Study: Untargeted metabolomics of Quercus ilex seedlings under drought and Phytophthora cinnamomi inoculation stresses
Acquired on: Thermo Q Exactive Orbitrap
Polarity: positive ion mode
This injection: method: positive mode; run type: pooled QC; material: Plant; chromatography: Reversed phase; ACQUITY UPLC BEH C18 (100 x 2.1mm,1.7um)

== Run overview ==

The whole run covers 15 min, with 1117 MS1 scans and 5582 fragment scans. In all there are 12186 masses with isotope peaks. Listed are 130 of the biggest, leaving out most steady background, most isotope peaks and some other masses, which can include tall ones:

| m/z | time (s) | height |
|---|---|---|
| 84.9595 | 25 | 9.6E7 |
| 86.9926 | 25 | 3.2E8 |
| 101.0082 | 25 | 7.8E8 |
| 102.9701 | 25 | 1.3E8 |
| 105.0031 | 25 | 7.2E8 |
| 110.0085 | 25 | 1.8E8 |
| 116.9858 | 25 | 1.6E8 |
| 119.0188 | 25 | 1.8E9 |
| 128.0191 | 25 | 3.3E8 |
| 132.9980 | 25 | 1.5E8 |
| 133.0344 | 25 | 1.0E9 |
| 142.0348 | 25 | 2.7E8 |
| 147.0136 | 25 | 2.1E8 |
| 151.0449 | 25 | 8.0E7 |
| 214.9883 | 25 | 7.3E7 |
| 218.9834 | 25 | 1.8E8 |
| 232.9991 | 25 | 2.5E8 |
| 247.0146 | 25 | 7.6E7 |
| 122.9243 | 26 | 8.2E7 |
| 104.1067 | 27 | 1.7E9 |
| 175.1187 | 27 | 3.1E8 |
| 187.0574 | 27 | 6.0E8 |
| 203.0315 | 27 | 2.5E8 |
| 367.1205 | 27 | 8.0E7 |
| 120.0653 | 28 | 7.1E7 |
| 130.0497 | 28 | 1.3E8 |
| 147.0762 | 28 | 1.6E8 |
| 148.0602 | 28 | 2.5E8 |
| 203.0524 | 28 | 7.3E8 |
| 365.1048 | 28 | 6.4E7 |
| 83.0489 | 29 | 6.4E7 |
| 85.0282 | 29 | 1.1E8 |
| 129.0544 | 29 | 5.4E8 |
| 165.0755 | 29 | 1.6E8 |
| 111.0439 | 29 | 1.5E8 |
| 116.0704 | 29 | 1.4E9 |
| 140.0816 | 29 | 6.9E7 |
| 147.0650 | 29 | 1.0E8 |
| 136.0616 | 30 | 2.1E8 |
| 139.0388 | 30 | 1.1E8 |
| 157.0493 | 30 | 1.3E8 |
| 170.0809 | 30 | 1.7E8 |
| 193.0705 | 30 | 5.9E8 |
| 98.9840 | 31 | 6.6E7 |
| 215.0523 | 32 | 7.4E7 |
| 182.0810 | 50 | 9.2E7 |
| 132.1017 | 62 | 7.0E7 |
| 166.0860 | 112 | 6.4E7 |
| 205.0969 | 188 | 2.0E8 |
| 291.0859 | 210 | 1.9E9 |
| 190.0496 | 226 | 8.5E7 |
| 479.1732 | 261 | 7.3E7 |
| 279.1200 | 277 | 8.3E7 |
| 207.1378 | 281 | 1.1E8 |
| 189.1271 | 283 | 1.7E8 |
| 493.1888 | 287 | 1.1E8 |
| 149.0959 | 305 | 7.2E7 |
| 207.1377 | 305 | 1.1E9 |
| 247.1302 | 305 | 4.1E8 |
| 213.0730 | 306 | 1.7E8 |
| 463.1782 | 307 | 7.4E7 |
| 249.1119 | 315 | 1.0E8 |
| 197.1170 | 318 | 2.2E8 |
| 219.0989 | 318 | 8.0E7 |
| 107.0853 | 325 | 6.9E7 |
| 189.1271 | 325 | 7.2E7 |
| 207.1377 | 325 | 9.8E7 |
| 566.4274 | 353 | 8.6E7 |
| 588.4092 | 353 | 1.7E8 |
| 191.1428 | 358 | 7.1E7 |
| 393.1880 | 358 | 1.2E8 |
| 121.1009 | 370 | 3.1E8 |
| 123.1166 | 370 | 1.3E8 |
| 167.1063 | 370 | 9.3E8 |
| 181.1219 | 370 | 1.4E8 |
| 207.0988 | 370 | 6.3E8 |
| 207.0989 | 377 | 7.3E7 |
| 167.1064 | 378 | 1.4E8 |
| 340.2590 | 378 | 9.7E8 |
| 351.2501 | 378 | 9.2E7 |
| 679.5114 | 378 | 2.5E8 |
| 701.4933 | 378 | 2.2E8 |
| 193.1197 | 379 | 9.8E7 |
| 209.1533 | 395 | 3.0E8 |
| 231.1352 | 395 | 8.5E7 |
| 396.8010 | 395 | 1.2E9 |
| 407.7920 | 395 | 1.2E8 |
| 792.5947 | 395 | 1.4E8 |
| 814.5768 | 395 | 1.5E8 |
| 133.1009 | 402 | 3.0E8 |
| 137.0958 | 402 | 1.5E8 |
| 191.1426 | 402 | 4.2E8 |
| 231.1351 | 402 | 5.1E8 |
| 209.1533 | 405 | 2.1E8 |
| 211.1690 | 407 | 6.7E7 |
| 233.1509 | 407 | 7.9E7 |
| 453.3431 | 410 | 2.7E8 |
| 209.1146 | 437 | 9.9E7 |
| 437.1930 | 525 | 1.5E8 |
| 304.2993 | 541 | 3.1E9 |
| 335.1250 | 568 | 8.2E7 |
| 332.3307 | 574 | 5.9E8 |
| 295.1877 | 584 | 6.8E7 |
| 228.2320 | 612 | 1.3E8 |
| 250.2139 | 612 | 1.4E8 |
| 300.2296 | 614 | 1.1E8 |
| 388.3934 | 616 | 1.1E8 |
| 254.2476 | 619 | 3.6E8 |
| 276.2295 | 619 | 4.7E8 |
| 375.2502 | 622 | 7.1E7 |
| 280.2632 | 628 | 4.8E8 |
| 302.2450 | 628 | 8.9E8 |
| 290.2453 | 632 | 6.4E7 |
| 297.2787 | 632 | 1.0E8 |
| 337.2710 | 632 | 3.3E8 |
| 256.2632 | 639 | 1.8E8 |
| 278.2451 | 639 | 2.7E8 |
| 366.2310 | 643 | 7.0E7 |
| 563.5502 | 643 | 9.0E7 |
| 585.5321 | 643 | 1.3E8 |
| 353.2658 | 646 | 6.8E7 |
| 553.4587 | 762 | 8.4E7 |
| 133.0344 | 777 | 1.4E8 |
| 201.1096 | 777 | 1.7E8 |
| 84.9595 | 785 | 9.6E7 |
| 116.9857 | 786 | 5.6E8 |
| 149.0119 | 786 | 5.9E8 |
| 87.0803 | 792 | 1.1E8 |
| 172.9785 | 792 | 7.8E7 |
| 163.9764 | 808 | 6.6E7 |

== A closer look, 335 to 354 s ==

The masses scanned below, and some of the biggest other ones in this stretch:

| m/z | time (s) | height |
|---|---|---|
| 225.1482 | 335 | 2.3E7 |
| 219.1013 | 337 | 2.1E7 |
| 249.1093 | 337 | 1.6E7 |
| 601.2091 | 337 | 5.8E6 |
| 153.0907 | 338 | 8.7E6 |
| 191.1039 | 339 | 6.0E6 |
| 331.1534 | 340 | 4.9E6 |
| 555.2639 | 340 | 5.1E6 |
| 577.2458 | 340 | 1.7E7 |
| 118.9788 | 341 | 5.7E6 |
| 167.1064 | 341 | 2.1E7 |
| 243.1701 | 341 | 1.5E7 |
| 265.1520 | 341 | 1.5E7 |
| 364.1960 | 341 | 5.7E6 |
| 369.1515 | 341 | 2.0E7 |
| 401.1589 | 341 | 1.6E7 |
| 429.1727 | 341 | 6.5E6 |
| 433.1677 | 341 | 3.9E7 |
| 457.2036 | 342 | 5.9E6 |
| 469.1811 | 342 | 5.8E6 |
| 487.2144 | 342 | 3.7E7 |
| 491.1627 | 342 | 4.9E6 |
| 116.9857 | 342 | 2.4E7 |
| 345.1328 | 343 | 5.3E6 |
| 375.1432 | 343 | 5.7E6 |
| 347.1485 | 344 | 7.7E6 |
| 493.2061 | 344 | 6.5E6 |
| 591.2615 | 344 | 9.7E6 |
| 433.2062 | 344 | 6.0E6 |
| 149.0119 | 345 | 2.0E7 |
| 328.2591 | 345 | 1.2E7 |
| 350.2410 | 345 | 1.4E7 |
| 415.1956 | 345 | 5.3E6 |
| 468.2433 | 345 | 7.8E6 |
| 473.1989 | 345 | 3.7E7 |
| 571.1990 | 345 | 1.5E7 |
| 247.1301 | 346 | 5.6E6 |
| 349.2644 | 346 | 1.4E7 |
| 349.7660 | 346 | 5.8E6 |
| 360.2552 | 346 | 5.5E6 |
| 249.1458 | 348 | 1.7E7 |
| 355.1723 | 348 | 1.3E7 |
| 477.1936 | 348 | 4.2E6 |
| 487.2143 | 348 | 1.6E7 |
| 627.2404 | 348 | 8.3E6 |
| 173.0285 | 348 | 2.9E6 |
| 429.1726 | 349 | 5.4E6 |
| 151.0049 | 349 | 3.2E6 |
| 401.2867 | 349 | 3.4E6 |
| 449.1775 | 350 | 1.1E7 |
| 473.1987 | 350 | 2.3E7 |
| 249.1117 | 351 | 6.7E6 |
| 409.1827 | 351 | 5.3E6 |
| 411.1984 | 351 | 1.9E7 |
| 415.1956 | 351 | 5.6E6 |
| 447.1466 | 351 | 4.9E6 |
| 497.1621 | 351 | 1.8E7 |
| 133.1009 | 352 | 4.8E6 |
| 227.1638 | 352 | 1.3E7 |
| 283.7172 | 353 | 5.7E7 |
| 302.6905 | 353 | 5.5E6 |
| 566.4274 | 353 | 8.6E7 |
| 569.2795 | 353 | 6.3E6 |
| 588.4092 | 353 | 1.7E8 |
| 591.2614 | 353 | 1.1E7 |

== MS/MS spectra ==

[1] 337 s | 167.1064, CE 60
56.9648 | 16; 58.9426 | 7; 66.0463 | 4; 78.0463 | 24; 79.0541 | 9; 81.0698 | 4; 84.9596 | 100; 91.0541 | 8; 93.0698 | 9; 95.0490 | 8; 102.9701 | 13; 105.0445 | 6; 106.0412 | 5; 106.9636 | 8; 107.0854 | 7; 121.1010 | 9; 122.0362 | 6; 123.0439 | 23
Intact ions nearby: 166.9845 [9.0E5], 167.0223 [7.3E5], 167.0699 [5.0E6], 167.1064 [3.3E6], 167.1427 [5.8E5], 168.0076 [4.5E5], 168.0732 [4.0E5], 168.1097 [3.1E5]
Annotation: Ion formula probably C10H15O2+. Much of the strong signal is not assigned to this ion. The spectrum may be mixed.

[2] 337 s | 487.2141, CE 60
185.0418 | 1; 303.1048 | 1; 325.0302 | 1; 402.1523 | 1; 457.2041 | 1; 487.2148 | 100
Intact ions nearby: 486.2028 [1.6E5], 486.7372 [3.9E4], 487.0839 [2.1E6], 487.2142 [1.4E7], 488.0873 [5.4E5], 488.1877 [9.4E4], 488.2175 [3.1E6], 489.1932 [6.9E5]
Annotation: Ion formula probably C21H36NaO11+.
Annotated peaks:
185.0418 C6H10NaO5+
303.1048 C11H20NaO8+
457.2041 C20H34NaO10+ (CH2O lost)
487.2148 precursor

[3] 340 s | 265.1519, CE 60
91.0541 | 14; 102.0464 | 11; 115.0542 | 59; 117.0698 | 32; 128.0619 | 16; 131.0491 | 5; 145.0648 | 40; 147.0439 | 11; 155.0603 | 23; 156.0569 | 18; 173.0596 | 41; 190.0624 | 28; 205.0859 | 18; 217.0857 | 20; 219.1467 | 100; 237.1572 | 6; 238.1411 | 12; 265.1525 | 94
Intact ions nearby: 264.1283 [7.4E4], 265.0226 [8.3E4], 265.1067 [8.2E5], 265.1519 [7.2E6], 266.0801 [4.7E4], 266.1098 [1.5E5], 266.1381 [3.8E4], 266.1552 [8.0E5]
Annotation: Likely formula C12H22N2O3 ([M+Na]+, ion C12H22N2NaO3+). This ion alone may not settle the call.
Annotated peaks:
91.0541 C7H7+
102.0464 C8H6+•
115.0542 C9H7+
117.0698 C9H9+
128.0619 C10H8+•
131.0491 C9H7O+
145.0648 C10H9O+
219.1467 C11H20N2NaO+ (CH2O2 lost)
237.1572 C11H22N2NaO2+ (CO lost)
238.1411 C11H21NNaO3+ (HCN lost)
265.1525 precursor

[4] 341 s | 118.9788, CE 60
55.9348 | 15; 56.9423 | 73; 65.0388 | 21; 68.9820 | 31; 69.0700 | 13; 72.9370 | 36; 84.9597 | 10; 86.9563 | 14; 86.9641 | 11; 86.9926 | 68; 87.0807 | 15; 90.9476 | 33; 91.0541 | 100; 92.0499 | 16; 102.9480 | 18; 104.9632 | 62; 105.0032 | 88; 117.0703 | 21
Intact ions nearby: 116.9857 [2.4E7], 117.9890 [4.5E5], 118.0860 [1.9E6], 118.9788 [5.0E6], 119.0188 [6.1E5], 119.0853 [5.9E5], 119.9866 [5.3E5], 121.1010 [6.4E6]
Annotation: Neutral losses: C2H4 to 90.9476, C2H6O to 72.9370.

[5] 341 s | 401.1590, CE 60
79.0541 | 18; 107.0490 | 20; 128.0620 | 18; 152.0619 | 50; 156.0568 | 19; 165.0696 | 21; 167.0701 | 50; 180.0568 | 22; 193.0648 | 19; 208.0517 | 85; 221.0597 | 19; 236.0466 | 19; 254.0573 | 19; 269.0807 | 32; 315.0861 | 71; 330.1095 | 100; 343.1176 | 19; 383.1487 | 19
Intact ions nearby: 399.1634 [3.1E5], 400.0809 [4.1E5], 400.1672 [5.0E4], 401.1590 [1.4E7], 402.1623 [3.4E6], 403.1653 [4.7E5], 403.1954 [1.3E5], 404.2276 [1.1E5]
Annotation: Likely syringaresinol, COc1cc(C2OCC3C(c4cc(OC)c(O)c(OC)c4)OCC23)cc(OC)c1O or a close isomer (C22H26O8, [M+H-H2O]+).
Possible structures (probability):
syringaresinol, COc1cc(C2OCC3C(c4cc(OC)c(O)c(OC)c4)OCC23)cc(OC)c1O as [M+H-H2O]+ (0.29)
COc1cc(-c2oc(-c3cc(OC)c(O)c(OC)c3)c(C)c2C)cc(OC)c1O as [M+H]+ (0.04)
not listed (0.67)
Annotated peaks:
79.0541 C6H7+
107.0490 C7H7O+
128.0620 C10H8+•
152.0619 C12H8+•
156.0568 C11H8O+•
165.0696 C13H9+
167.0701 C9H11O3+
180.0568 C13H8O+•
193.0648 C14H9O+
208.0517 C14H8O2+•
221.0597 C15H9O2+
236.0466 C15H8O3+•
254.0573 C15H10O4+•
269.0807 C16H13O4+
315.0861 C17H15O6+ (C5H10O lost)
330.1095 C18H18O6+•
343.1176 C19H19O6+ (C3H6O lost)
383.1487 C22H23O6+ (H2O lost)

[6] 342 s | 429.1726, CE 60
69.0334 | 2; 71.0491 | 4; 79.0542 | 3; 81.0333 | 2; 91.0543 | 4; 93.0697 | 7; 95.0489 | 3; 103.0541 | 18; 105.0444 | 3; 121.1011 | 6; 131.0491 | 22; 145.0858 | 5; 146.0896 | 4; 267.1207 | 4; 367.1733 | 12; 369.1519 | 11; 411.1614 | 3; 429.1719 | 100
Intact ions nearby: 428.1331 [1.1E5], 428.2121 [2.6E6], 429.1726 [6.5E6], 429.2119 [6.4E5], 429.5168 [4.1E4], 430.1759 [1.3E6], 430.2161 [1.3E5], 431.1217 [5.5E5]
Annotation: Neutral losses: H2O to 411.1614, C2H4O2 to 369.1519, C6H10O5 to 267.1207. By mass alone: 145.0858 C7H13O3+, 121.1011 C9H13+, 105.0444 C6H5N2+, 103.0541 C8H7+, 95.0489 C6H7O+, 93.0697 C7H9+, 91.0543 C7H7+, 81.0333 C5H5O+, 79.0542 C6H7+, 71.0491 C4H7O+, 69.0334 C4H5O+. Formula candidates: C18H30NaO10+, score 0.42; C24H29O5S+, score 0.39.

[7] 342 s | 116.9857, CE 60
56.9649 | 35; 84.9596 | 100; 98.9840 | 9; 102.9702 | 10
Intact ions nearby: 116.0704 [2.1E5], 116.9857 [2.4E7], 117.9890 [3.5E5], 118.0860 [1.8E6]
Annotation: Likely inorganic or metal-containing ion.

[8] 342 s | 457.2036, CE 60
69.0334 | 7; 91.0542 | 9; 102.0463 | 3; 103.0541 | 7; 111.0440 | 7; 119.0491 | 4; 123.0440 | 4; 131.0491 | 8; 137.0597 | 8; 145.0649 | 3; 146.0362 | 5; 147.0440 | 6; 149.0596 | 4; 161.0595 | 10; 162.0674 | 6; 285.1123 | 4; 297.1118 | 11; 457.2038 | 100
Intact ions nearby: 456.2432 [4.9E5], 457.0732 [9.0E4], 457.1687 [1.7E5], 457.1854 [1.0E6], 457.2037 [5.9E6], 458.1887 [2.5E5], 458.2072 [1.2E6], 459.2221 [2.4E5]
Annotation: Appears at about the same time as scan 2, which has this ion among its fragments, so it may be a piece broken off in the ion source. From this scan alone: By mass alone: 137.0597 C8H9O2+, 123.0440 C7H7O2+, 111.0440 C6H7O2+, 103.0541 C8H7+, 91.0542 C7H7+, 69.0334 C4H5O+. Formula candidates: C20H34NaO10+, score 0.44; C26H33O5S+, score 0.28.

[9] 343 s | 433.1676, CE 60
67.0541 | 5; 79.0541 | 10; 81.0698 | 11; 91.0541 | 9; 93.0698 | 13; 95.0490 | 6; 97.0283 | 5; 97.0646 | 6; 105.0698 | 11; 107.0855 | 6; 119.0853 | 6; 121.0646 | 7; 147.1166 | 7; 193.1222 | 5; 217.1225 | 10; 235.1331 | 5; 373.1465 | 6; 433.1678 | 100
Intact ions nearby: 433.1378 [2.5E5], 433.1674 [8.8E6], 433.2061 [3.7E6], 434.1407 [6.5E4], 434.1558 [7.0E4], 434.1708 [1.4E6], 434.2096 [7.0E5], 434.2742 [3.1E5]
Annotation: Ion formula probably C17H30NaO11+.
Annotated peaks:
67.0541 C5H7+
79.0541 C6H7+
81.0698 C6H9+
91.0541 C7H7+
93.0698 C7H9+
95.0490 C6H7O+
97.0283 C5H5O2+
97.0646 C6H9O+
105.0698 C8H9+
107.0855 C8H11+
119.0853 C9H11+
121.0646 C8H9O+
147.1166 C11H15+
193.1222 C12H17O2+
217.1225 C14H17O2+
235.1331 C14H19O3+
373.1465 C15H26NaO9+ (C2H4O2 lost)
433.1678 precursor

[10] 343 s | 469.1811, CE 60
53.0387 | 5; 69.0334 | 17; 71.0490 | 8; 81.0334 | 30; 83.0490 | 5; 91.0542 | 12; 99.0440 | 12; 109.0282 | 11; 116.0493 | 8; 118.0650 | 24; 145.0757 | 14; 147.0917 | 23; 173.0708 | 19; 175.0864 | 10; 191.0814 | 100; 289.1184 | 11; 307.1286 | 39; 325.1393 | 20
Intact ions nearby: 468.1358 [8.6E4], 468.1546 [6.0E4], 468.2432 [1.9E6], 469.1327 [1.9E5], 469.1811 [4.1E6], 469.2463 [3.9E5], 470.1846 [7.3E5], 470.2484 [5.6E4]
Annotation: Ion formula probably C21H29N2O10+.
Annotated peaks:
53.0387 C4H5+
69.0334 C4H5O+
71.0490 C4H7O+
81.0334 C5H5O+
83.0490 C5H7O+
91.0542 C7H7+
99.0440 C5H7O2+
109.0282 C6H5O2+
116.0493 C8H6N+
118.0650 C8H8N+
145.0757 C9H9N2+
147.0917 C9H11N2+
173.0708 C10H9N2O+
175.0864 C10H11N2O+
191.0814 C10H11N2O2+
289.1184 C15H17N2O4+
307.1286 C15H19N2O5+
325.1393 C15H21N2O6+

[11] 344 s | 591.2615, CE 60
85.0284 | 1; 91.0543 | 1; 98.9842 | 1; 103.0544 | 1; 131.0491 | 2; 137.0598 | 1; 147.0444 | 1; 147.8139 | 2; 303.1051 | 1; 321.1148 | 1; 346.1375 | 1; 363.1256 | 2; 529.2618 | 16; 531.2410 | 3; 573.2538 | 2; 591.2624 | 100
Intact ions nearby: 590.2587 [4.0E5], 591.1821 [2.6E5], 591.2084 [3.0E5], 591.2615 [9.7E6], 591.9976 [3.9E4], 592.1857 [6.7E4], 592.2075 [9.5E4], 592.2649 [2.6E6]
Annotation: Likely formula C25H44O14 ([M+Na]+, ion C25H44NaO14+). This scan alone may not settle the call.
Annotated peaks:
85.0284 C4H5O2+
103.0544 C8H7+
131.0491 C9H7O+
137.0598 C8H9O2+
147.0444 C9H7O2+
321.1148 C11H22NaO9+
363.1256 C13H24NaO10+
529.2618 C24H42NaO11+ (CH2O3 lost)
531.2410 C23H40NaO12+ (C2H4O2 lost)
591.2624 precursor

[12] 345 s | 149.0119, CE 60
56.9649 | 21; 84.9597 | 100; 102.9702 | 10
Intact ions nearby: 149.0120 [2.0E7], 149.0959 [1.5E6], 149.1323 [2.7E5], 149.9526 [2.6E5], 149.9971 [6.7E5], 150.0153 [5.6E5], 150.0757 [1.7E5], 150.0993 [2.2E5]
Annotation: Reads as calcium adduct ion (CaC3H9O4+).

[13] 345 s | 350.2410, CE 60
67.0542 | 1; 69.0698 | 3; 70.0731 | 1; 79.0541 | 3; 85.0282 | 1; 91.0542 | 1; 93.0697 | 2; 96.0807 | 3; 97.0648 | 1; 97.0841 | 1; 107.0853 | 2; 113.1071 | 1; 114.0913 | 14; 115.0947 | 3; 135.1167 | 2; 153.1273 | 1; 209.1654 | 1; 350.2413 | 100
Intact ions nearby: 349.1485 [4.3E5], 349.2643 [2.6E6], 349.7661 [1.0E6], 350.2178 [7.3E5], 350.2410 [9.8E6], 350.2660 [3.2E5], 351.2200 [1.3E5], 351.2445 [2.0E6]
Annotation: Likely formula C17H33N3O3 ([M+Na]+, ion C17H33N3NaO3+). This ion alone may not settle the call.
Annotated peaks:
67.0542 C5H7+
69.0698 C5H9+
79.0541 C6H7+
85.0282 C4H5O2+
91.0542 C7H7+
93.0697 C7H9+
96.0807 C6H10N+
97.0648 C6H9O+
107.0853 C8H11+
113.1071 C6H13N2+
114.0913 C6H12NO+
135.1167 C10H15+
153.1273 C10H17O+
209.1654 C12H21N2O+
350.2413 precursor

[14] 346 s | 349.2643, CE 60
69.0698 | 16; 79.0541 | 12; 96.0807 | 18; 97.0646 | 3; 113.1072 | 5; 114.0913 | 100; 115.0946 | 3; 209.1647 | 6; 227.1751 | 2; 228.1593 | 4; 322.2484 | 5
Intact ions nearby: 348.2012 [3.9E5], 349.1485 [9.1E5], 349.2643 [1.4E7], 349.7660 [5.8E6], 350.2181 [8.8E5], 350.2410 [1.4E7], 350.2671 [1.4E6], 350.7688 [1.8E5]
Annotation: Likely multiply charged ion. This ion alone may not settle the call.

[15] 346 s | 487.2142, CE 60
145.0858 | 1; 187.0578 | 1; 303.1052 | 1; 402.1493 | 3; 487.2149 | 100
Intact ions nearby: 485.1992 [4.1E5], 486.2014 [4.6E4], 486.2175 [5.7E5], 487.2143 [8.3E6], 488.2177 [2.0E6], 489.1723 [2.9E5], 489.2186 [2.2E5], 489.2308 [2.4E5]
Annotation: Ion formula probably C21H36NaO11+. This scan alone may not settle the call.
Annotated peaks:
145.0858 C7H13O3+
187.0578 C6H12NaO5+
303.1052 C11H20NaO8+
487.2149 precursor

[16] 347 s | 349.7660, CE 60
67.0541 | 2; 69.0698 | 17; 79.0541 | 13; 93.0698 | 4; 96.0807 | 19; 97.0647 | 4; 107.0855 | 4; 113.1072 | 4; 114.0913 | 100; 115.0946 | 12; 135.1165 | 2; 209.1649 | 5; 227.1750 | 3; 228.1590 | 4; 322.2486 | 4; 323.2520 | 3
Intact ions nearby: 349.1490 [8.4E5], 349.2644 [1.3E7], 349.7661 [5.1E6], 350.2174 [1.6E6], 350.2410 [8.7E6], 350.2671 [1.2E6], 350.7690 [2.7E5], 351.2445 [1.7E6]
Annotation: By mass alone: 114.0913 C6H12NO+, 96.0807 C6H10N+, 79.0541 C6H7+, 69.0698 C5H9+.

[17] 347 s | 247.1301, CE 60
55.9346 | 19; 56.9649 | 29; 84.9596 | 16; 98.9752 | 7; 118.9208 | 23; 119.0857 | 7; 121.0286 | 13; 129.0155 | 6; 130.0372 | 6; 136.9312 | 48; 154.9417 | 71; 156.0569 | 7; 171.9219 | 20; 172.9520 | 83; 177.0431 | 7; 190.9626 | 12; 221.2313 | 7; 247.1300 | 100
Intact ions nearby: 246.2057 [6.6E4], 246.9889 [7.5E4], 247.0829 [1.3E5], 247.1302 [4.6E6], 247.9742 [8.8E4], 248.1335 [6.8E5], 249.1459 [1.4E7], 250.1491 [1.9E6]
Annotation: The ion is C13H20NaO3+. This ion alone may not settle the call. Much of the strong signal is not assigned to this ion.

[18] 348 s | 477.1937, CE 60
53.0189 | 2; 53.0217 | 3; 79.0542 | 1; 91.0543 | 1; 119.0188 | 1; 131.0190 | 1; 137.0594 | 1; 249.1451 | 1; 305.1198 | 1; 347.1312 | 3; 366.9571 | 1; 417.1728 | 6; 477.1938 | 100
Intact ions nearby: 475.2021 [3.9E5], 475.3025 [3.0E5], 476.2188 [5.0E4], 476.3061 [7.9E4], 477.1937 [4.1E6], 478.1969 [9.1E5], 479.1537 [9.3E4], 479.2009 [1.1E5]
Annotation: Ion formula probably C19H34NaO12+.
Annotated peaks:
79.0542 C6H7+
91.0543 C7H7+
137.0594 C8H9O2+
249.1451 C13H22NaO3+
305.1198 C11H22NaO8+
347.1312 C13H24NaO9+
417.1728 C17H30NaO10+ (C2H4O2 lost)
477.1938 precursor

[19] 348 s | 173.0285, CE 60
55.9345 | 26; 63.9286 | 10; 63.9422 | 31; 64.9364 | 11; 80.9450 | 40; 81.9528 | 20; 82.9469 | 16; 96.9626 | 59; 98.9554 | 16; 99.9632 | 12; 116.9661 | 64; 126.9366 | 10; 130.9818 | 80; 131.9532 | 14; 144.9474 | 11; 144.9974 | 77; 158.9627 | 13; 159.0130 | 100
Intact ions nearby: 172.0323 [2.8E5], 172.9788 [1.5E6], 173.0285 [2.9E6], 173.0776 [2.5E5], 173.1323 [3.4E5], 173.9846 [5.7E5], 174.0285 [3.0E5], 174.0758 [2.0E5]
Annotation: Likely inorganic or metal-containing ion.

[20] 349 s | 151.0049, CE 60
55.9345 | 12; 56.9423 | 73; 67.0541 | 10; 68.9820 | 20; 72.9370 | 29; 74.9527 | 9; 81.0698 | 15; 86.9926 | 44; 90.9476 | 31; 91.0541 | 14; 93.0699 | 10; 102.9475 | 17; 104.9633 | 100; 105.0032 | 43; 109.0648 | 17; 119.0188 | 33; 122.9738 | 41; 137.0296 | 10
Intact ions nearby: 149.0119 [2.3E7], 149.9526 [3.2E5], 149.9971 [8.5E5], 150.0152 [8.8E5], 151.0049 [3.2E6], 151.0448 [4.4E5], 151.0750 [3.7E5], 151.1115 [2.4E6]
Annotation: Likely inorganic or metal-containing ion. The spectrum may be mixed.

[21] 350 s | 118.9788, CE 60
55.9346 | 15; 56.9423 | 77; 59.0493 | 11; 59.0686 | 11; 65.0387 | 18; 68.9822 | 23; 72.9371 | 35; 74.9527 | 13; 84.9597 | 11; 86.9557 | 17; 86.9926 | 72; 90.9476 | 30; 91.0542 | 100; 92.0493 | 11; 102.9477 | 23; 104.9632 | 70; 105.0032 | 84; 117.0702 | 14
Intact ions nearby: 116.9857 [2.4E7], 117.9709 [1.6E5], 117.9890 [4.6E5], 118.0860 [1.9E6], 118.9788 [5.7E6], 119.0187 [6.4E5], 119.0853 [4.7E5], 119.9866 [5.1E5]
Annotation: Neutral losses: C2H4 to 90.9476, C2H6O to 72.9371.

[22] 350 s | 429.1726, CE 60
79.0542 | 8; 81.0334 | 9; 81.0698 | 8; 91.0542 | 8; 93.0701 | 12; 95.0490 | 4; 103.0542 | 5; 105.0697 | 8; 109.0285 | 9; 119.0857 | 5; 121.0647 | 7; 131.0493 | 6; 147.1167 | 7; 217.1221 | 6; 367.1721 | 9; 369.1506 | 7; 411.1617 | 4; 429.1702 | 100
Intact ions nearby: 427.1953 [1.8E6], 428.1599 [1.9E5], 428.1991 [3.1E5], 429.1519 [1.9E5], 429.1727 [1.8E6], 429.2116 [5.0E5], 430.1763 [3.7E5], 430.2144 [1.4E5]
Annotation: Ion formula probably C18H30NaO10+. This ion alone may not settle the call.
Annotated peaks:
79.0542 C6H7+
81.0334 C5H5O+
81.0698 C6H9+
91.0542 C7H7+
93.0701 C7H9+
95.0490 C6H7O+
103.0542 C8H7+
105.0697 C8H9+
109.0285 C6H5O2+
119.0857 C9H11+
121.0647 C8H9O+
131.0493 C9H7O+
147.1167 C11H15+
217.1221 C14H17O2+
367.1721 C17H28NaO7+ (CH2O3 lost)
369.1506 C16H26NaO8+ (C2H4O2 lost)
411.1617 C18H28NaO9+ (H2O lost)
429.1702 precursor

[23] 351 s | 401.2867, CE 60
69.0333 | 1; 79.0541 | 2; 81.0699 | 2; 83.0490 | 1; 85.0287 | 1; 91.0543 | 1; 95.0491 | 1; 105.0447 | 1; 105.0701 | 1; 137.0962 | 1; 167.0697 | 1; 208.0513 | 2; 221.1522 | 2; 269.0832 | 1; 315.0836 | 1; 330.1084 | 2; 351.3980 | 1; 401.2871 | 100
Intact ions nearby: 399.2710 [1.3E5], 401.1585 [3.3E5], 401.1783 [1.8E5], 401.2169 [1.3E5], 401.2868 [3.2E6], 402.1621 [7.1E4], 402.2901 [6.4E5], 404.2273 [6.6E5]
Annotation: By mass alone: 137.0962 C9H13O+, 105.0701 C8H9+, 105.0447 C6H5N2+, 95.0491 C6H7O+, 91.0543 C7H7+, 85.0287 C4H5O2+, 83.0490 C5H7O+, 81.0699 C6H9+, 79.0541 C6H7+, 69.0333 C4H5O+.

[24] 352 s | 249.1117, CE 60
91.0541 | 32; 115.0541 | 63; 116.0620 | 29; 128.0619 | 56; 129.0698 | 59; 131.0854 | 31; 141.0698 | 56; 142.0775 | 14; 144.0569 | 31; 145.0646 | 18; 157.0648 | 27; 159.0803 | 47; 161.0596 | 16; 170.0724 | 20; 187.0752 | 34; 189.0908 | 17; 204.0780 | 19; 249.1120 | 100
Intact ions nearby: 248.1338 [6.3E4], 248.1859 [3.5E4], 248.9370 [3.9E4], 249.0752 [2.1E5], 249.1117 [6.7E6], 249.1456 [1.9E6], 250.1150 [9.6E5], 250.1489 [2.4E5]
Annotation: The ion is C14H17O4+.
Annotated peaks:
91.0541 C7H7+
115.0541 C9H7+
116.0620 C9H8+•
128.0619 C10H8+•
129.0698 C10H9+
131.0854 C10H11+
141.0698 C11H9+
142.0775 C11H10+•
144.0569 C10H8O+•
145.0646 C10H9O+
157.0648 C11H9O+ (C3H8O3 lost)
159.0803 C11H11O+ (C3H6O3 lost)
161.0596 C10H9O2+ (C4H8O2 lost)
170.0724 C12H10O+•
187.0752 C12H11O2+ (C2H6O2 lost)
189.0908 C12H13O2+ (C2H4O2 lost)
204.0780 C12H12O3+•
249.1120 precursor

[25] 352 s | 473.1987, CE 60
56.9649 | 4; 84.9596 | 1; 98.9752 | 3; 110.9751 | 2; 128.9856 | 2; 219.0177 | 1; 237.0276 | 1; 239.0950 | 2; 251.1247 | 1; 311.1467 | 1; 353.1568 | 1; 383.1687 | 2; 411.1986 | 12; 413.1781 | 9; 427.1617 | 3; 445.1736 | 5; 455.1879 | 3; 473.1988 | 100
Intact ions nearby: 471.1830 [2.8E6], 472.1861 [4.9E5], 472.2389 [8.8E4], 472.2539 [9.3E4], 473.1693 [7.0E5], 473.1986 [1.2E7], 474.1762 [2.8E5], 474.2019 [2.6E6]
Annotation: Likely formula C20H34O11 ([M+Na]+, ion C20H34NaO11+). This scan alone may not settle the call.
Possible structures for C20H34O11 [M+Na]+ (probability):
CC(CC=CCC(C)C(CC(=O)O)OC1OC(CO)C(O)C(O)C1O)C(O)CC(=O)O (0.14)
not listed (0.86)
Annotated peaks:
251.1247 C12H20NaO4+
311.1467 C14H24NaO6+
353.1568 C16H26NaO7+
383.1687 C19H27O8+
411.1986 C19H32NaO8+ (CH2O3 lost)
413.1781 C18H30NaO9+ (C2H4O2 lost)
455.1879 C20H32NaO10+ (H2O lost)
473.1988 precursor

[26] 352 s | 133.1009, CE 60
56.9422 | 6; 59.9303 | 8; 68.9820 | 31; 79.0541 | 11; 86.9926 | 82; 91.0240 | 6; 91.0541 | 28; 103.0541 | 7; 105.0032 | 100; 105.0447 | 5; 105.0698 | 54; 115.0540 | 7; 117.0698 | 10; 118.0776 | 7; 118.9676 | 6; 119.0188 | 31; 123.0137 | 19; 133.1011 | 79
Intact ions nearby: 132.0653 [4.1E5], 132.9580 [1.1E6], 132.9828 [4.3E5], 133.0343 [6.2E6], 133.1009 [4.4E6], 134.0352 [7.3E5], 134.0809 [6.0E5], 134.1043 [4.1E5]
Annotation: The ion is C10H13+. This ion alone may not settle the call. Much of the strong signal is not assigned to this ion. The spectrum may be mixed.

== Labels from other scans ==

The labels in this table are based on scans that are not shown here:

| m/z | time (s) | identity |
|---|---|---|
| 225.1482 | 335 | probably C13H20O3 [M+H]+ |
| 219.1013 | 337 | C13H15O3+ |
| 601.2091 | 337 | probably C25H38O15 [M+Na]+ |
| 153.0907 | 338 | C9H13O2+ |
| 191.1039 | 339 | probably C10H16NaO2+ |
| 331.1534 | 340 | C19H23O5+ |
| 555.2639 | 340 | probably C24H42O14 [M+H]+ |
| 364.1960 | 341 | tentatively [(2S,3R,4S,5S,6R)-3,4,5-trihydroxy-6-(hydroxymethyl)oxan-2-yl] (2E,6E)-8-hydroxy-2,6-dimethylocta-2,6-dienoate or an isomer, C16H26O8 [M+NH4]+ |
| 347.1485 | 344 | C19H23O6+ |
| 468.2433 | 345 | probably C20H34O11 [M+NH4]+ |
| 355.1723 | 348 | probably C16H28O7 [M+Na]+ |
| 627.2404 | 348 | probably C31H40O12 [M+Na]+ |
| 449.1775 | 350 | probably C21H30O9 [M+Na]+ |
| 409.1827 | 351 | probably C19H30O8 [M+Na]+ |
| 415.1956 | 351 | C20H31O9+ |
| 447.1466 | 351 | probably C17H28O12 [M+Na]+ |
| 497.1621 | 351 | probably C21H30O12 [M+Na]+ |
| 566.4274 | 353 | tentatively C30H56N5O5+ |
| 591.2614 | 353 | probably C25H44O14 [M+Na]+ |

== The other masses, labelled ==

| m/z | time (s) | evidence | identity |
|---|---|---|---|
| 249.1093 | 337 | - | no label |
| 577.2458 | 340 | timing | probably [M+Na]+ of the molecule that gives 555.2639 (C24H42O14) |
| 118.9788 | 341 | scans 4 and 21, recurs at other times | no label (perhaps background, or a peak's tail) |
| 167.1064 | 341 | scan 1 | tentatively C10H15O2+ (the spectrum may be mixed) |
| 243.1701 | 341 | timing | probably [M+H]+ of the molecule that gives 265.1520 (C12H22N2O3) |
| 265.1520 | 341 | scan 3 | probably C12H22N2O3 [M+Na]+ |
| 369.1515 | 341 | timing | probably [M+Na]+ of the molecule that gives 364.1960 (C16H26O8) |
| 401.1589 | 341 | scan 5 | likely syringaresinol or an isomer, C22H26O8 [M+H-H2O]+ |
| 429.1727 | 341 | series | likely an ethoxylated polymer, one of a series with steps of C2H4O |
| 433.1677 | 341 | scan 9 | tentatively C17H30NaO11+ |
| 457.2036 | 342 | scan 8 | no label |
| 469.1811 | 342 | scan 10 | tentatively C21H29N2O10+ |
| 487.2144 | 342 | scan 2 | tentatively C21H36NaO11+ |
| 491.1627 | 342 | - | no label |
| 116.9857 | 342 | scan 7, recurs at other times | probably an inorganic or metal-containing ion (perhaps background, or a peak's tail) |
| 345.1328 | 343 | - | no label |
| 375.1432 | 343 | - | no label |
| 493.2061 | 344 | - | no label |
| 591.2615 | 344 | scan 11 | probably C25H44O14 [M+Na]+ |
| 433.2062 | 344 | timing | probably [M+H-H2O]+ of the molecule that gives 468.2433 (C20H34O11) |
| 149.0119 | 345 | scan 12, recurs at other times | probably a calcium adduct ion (perhaps background, or a peak's tail) |
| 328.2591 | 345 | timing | probably [M+H]+ of the molecule that gives 350.2410 (C17H33N3O3) |
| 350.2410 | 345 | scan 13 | probably C17H33N3O3 [M+Na]+ |
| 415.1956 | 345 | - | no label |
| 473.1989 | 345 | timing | probably [M+Na]+ of the molecule that gives 468.2433 (C20H34O11) |
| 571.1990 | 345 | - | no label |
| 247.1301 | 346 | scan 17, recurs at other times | probably C13H20NaO3+ (the spectrum may be mixed) (perhaps background, or a peak's tail) |
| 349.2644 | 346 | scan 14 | probably a multiply charged ion |
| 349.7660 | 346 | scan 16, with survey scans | probably an isotope peak of 349.2644 |
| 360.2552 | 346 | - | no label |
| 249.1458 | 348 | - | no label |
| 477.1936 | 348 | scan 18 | tentatively C19H34NaO12+ |
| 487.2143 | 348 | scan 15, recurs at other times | tentatively C21H36NaO11+ (perhaps background, or a peak's tail) |
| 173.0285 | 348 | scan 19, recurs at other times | probably an inorganic or metal-containing ion (perhaps background, or a peak's tail) |
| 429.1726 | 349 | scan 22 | tentatively C18H30NaO10+, in a PEG-type series, so probably a contaminant |
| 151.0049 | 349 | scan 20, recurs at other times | probably an inorganic or metal-containing ion (perhaps background, or a peak's tail) |
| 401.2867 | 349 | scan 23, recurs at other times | no label (perhaps background, or a peak's tail) |
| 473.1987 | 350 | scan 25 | probably C20H34O11 [M+Na]+ |
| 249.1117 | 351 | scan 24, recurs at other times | C14H17O4+ (perhaps background, or a peak's tail) |
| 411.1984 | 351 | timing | probably an in-source fragment of the molecule that gives 473.1987 (C20H34O11) |
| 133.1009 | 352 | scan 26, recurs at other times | probably C10H13+ (the spectrum may be mixed) (perhaps background, or a peak's tail) |
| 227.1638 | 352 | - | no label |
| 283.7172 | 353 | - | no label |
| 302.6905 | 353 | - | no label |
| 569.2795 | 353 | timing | probably [M+H]+ of the molecule that gives 591.2614 (C25H44O14) |
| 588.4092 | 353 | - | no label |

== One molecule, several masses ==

- At 340 s, 2 masses probably come from one molecule, C24H42O14: 555.2639 [M+H]+ and 577.2458 [M+Na]+.
- At 341 s, 2 masses probably come from one molecule, tentatively [(2S,3R,4S,5S,6R)-3,4,5-trihydroxy-6-(hydroxymethyl)oxan-2-yl] (2E,6E)-8-hydroxy-2,6-dimethylocta-2,6-dienoate or an isomer (C16H26O8): 364.1960 [M+NH4]+ and 369.1515 [M+Na]+.
- At 341 s, 2 masses probably come from one molecule, C12H22N2O3: 265.1520 [M+Na]+ and 243.1701 [M+H]+.
- At 345 s, 2 masses probably come from one molecule, C17H33N3O3: 350.2410 [M+Na]+ and 328.2591 [M+H]+.
- At 345 s, 3 masses probably come from one molecule, C20H34O11: 468.2433 [M+NH4]+, 473.1989 [M+Na]+ and 433.2062 [M+H-H2O]+.
- At 350 s, 2 masses probably come from one molecule, C20H34O11: 473.1987 [M+Na]+ and 411.1984 fragment.
- At 353 s, 2 masses probably come from one molecule, C25H44O14: 591.2614 [M+Na]+ and 569.2795 [M+H]+.